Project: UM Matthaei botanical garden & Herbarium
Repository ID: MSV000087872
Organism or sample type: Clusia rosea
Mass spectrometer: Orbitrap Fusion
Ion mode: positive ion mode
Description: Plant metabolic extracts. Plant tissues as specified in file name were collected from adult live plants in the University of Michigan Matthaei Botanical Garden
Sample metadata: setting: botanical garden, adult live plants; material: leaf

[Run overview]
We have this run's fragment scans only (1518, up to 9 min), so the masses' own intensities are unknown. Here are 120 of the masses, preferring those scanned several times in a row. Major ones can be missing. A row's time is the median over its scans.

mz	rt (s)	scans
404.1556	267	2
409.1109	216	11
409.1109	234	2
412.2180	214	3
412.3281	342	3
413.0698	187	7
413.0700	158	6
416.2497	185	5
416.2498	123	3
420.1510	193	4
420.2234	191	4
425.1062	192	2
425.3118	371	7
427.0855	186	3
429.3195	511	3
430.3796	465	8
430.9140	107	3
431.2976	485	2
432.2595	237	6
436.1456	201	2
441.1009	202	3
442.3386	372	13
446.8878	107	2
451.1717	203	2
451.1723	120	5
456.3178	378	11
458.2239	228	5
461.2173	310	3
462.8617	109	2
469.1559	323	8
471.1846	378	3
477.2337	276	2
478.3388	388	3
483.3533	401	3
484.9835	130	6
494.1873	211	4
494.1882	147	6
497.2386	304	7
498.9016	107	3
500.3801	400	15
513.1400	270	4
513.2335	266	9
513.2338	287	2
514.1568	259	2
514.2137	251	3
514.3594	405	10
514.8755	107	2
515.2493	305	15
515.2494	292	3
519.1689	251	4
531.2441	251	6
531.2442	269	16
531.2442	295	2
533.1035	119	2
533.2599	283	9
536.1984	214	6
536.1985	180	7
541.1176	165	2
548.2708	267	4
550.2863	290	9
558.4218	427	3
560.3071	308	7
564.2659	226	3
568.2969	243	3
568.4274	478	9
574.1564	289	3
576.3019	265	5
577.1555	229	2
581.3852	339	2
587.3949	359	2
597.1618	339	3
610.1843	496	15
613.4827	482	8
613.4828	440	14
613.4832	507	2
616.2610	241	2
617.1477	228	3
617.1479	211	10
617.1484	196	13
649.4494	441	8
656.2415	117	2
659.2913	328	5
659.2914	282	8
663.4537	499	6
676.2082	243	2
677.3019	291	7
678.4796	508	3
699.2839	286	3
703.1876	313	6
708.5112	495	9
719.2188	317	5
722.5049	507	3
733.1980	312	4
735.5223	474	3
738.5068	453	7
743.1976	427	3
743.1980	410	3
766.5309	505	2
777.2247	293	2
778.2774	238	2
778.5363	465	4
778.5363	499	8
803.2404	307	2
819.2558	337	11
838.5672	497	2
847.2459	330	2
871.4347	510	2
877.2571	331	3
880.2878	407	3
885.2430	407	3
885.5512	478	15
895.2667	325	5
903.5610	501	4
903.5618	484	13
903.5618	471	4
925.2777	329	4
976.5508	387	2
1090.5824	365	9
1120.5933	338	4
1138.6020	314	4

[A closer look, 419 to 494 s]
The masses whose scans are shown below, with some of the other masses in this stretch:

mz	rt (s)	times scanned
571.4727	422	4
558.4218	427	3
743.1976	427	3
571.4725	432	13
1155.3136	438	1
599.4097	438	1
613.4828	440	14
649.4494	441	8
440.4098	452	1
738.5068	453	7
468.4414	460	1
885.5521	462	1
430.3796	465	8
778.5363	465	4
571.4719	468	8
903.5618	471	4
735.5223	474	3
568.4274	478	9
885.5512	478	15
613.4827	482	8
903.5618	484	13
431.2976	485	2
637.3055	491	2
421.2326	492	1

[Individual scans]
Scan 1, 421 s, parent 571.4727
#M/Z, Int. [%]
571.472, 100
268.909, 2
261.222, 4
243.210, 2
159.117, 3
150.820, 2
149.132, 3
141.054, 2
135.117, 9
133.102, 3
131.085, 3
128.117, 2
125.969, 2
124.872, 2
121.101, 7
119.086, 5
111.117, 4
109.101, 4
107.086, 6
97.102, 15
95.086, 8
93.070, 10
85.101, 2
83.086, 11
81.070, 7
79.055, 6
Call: Ion formula C37H63O4+; adduct and structure open. (p = 0.99) Likely class: Glycerolipids.

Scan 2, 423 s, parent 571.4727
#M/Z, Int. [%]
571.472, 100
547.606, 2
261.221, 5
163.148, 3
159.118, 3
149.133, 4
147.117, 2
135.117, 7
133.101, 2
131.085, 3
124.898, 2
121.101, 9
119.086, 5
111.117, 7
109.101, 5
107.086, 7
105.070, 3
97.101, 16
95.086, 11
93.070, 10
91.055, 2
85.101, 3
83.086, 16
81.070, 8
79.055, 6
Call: Ion formula C37H63O4+; adduct and structure open. (p = 0.99) Likely class: Glycerolipids.

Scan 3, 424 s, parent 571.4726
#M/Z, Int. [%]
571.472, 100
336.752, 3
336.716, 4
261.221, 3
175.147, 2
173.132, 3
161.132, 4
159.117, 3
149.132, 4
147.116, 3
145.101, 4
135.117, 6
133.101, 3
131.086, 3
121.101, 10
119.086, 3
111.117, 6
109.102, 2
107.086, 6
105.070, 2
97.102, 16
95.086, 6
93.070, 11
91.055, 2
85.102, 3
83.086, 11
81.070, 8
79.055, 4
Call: Ion formula C37H63O4+; adduct and structure open. (p = 0.99) Likely class: Glycerolipids.

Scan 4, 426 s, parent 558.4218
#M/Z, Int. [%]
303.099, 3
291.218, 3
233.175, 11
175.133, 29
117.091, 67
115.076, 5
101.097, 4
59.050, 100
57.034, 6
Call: Best structure, with high confidence: PPG (9), CC(O)COC(C)COC(C)COC(C)COC(C)COC(C)COC(C)COC(C)COC(C)CO (C27H56O10, [M+NH4]+). (p = 0.96). Likely class: Organooxygen compounds.
Structure candidates for C27H56O10 [M+NH4]+, most likely first: 96% PPG (9), CC(O)COC(C)COC(C)COC(C)COC(C)COC(C)COC(C)COC(C)COC(C)CO; 4% none of these

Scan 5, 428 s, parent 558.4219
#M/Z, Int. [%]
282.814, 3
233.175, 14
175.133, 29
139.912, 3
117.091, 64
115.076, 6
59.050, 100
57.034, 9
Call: Best structure, with high confidence: PPG (9), CC(O)COC(C)COC(C)COC(C)COC(C)COC(C)COC(C)COC(C)COC(C)CO (C27H56O10, [M+NH4]+). (p = 0.97). Likely class: Organooxygen compounds.
Structure candidates for C27H56O10 [M+NH4]+, most likely first: 97% PPG (9), CC(O)COC(C)COC(C)COC(C)COC(C)COC(C)COC(C)COC(C)COC(C)CO; 3% none of these

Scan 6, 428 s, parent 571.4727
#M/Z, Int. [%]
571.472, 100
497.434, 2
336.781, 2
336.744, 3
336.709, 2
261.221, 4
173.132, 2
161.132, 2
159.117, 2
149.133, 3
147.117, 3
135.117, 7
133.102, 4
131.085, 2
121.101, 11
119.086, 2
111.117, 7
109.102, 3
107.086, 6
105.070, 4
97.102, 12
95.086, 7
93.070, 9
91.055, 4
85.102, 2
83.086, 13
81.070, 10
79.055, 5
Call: Ion formula C37H63O4+; adduct and structure open. (p = 0.99) Likely class: Glycerolipids.

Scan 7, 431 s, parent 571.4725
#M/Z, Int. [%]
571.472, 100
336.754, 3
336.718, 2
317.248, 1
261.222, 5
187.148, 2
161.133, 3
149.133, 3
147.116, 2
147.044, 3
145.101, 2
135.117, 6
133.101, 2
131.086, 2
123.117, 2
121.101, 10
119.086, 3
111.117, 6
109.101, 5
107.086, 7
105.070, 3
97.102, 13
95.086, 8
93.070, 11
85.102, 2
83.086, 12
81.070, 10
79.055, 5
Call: Ion formula C37H63O4+; adduct and structure open. (p = 0.99) Likely class: Glycerolipids.

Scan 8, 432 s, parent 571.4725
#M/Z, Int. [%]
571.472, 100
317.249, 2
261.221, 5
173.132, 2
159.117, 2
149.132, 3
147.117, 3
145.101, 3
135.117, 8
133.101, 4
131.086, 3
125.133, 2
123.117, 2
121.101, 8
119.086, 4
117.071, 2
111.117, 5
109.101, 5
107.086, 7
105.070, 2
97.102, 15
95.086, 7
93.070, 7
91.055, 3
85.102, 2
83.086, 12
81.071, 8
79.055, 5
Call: Ion formula C37H63O4+; adduct and structure open. (p = 0.99) Likely class: Glycerolipids.

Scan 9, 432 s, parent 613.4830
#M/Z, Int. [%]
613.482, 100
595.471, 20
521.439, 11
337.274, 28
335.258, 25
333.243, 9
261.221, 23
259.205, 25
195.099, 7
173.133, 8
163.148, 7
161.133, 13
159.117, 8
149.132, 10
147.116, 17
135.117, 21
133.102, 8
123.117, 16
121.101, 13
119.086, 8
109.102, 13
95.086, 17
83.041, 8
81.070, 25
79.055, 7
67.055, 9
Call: Ion formula C39H65O5+; adduct and structure open. (p = 1.00) Likely class: Glycerolipids.

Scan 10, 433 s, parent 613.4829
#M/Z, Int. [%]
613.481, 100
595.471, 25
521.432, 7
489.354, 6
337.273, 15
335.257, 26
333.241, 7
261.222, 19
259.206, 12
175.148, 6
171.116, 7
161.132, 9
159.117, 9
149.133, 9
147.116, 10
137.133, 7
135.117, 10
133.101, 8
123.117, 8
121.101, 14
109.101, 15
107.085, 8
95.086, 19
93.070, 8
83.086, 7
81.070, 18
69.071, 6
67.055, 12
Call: Ion formula C39H65O5+; adduct and structure open. (p = 1.00) Likely class: Glycerolipids.

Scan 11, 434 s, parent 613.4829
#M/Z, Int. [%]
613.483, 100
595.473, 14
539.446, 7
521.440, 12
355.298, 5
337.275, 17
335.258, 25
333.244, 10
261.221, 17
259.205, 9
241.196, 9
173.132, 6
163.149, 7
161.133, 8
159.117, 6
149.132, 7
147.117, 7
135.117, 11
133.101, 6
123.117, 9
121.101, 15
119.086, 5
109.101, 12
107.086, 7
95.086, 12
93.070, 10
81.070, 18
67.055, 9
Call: Ion formula C39H65O5+; adduct and structure open. (p = 1.00) Likely class: Glycerolipids.

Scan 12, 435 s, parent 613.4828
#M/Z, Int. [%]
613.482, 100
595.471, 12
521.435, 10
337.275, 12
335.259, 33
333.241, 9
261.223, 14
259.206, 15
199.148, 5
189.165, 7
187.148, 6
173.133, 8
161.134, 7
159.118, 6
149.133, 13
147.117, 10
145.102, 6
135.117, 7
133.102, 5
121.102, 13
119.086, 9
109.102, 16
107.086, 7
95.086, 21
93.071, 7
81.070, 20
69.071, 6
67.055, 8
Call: Ion formula C39H65O5+; adduct and structure open. (p = 1.00) Likely class: Glycerolipids.

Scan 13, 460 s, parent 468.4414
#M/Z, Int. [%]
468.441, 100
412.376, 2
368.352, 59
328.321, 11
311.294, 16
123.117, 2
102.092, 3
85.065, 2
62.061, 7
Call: Likely CCCCCCCCCCCCCCCCCC(=O)OCCN1C(C)(C)CC(O)CC1(C)C or a close isomer (C29H57NO3, [M+H]+). (p = 0.71) Likely class: Fatty Acyls.

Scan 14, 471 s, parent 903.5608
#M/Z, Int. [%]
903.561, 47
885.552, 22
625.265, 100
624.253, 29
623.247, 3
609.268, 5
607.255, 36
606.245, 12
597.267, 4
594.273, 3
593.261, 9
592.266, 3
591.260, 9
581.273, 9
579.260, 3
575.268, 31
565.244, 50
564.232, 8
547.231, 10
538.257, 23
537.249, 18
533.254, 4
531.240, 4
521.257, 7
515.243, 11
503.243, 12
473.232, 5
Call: Neutral losses: H2O to 885.552. [M+H]+ of C55H74N4O7; a weak lead is C=Cc1c(C)c2cc3nc(c4c5nc(cc6[nH]c(cc1[nH]2)c(C)c6CC)C(C)=C5C(=O)OC4(O)C(=O)OC)C(CCC(=O)OCC=C(C)CCCC(C)CCCC(C)CCCC(C)C)C3C or something close to it. (p = 0.60)

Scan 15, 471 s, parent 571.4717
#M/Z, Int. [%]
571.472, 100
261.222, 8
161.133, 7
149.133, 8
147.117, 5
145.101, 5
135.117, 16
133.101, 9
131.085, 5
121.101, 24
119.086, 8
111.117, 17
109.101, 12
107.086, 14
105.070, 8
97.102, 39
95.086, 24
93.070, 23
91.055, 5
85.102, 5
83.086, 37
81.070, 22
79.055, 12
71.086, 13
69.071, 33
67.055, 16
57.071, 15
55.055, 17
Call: Tentative composition C37H63O4+.

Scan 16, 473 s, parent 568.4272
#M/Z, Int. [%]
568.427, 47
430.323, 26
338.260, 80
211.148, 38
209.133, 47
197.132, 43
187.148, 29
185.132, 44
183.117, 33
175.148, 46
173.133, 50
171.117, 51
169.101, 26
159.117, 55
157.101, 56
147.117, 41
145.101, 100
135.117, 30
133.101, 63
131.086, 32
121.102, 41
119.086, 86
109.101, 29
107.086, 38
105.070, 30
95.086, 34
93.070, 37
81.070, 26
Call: Low-mass fragments fit 159.117 C12H15+, 157.101 C12H13+, 145.101 C11H13+, 133.101 C10H13+, 119.086 C9H11+. Candidate ion formulas, none certain: C38H54N3O+ 0.22. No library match.

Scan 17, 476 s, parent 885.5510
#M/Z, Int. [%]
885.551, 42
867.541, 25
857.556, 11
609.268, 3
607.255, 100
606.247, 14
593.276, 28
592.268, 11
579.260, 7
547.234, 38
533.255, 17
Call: Neutral losses: H2O to 867.541, CO to 857.556. [M+H]+ of C55H72N4O6; a weak lead is Pheophytin-b, C=Cc1c(C)c2cc3nc(c4c5[nH]c(cc6nc(cc1[nH]2)C(C=O)=C6CC)c(C)c5C(=O)C4C(=O)OC)C(CCC(=O)OCC=C(C)CCCC(C)CCCC(C)CCCC(C)C)C3C or something close to it. A better scan would help confirm this. (p = 0.59)

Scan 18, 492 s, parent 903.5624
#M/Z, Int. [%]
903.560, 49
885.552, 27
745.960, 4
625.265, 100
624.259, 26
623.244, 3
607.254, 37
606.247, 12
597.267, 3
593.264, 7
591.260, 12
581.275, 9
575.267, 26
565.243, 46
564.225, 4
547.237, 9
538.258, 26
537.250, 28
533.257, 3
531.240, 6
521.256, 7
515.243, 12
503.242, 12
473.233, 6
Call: Neutral losses: H2O to 885.552. [M+H]+ of C55H74N4O7; a weak lead is C=Cc1c(C)c2cc3nc(c4c5nc(cc6[nH]c(cc1[nH]2)c(C)c6CC)C(C)=C5C(=O)OC4(O)C(=O)OC)C(CCC(=O)OCC=C(C)CCCC(C)CCCC(C)CCCC(C)C)C3C or something close to it. (p = 0.60) Likely class: Tetrapyrroles and derivatives.

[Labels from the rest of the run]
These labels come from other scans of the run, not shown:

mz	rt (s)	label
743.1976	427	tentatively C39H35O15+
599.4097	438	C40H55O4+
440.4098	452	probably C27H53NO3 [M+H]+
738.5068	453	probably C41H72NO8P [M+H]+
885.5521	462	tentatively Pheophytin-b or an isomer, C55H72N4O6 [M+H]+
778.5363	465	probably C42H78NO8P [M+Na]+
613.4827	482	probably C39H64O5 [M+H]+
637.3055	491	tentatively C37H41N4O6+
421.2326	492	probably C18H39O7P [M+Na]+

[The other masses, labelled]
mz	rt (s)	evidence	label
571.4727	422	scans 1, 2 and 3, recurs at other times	C37H63O4+ (perhaps background, or a peak's tail)
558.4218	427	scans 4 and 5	PPG (9), C27H56O10 [M+NH4]+, usually a lab contaminant
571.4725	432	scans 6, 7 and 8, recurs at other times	C37H63O4+ (perhaps background, or a peak's tail)
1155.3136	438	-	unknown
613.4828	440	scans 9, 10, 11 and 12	C39H65O5+
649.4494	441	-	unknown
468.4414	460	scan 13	likely CCCCCCCCCCCCCCCCCC(=O)OCCN1C(C)(C)CC(O)CC1(C)C or an isomer, C29H57NO3 [M+H]+, usually a lab contaminant
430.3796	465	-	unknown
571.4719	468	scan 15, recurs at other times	tentatively C37H63O4+ (perhaps background, or a peak's tail)
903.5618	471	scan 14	tentatively C=Cc1c(C)c2cc3nc(c4c5nc(cc6[nH]c(cc1[nH]2)c(C)c6CC)C(C)=C5C(=O)OC4(O)C(=O)OC)C(CCC(=O)OCC=C(C)CCCC(C)CCCC(C)CCCC(C)C)C3C or an isomer, C55H74N4O7 [M+H]+
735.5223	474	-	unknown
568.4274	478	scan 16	unknown
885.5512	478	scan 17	tentatively Pheophytin-b or an isomer, C55H72N4O6 [M+H]+
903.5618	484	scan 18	tentatively C=Cc1c(C)c2cc3nc(c4c5nc(cc6[nH]c(cc1[nH]2)c(C)c6CC)C(C)=C5C(=O)OC4(O)C(=O)OC)C(CCC(=O)OCC=C(C)CCCC(C)CCCC(C)CCCC(C)C)C3C or an isomer, C55H74N4O7 [M+H]+
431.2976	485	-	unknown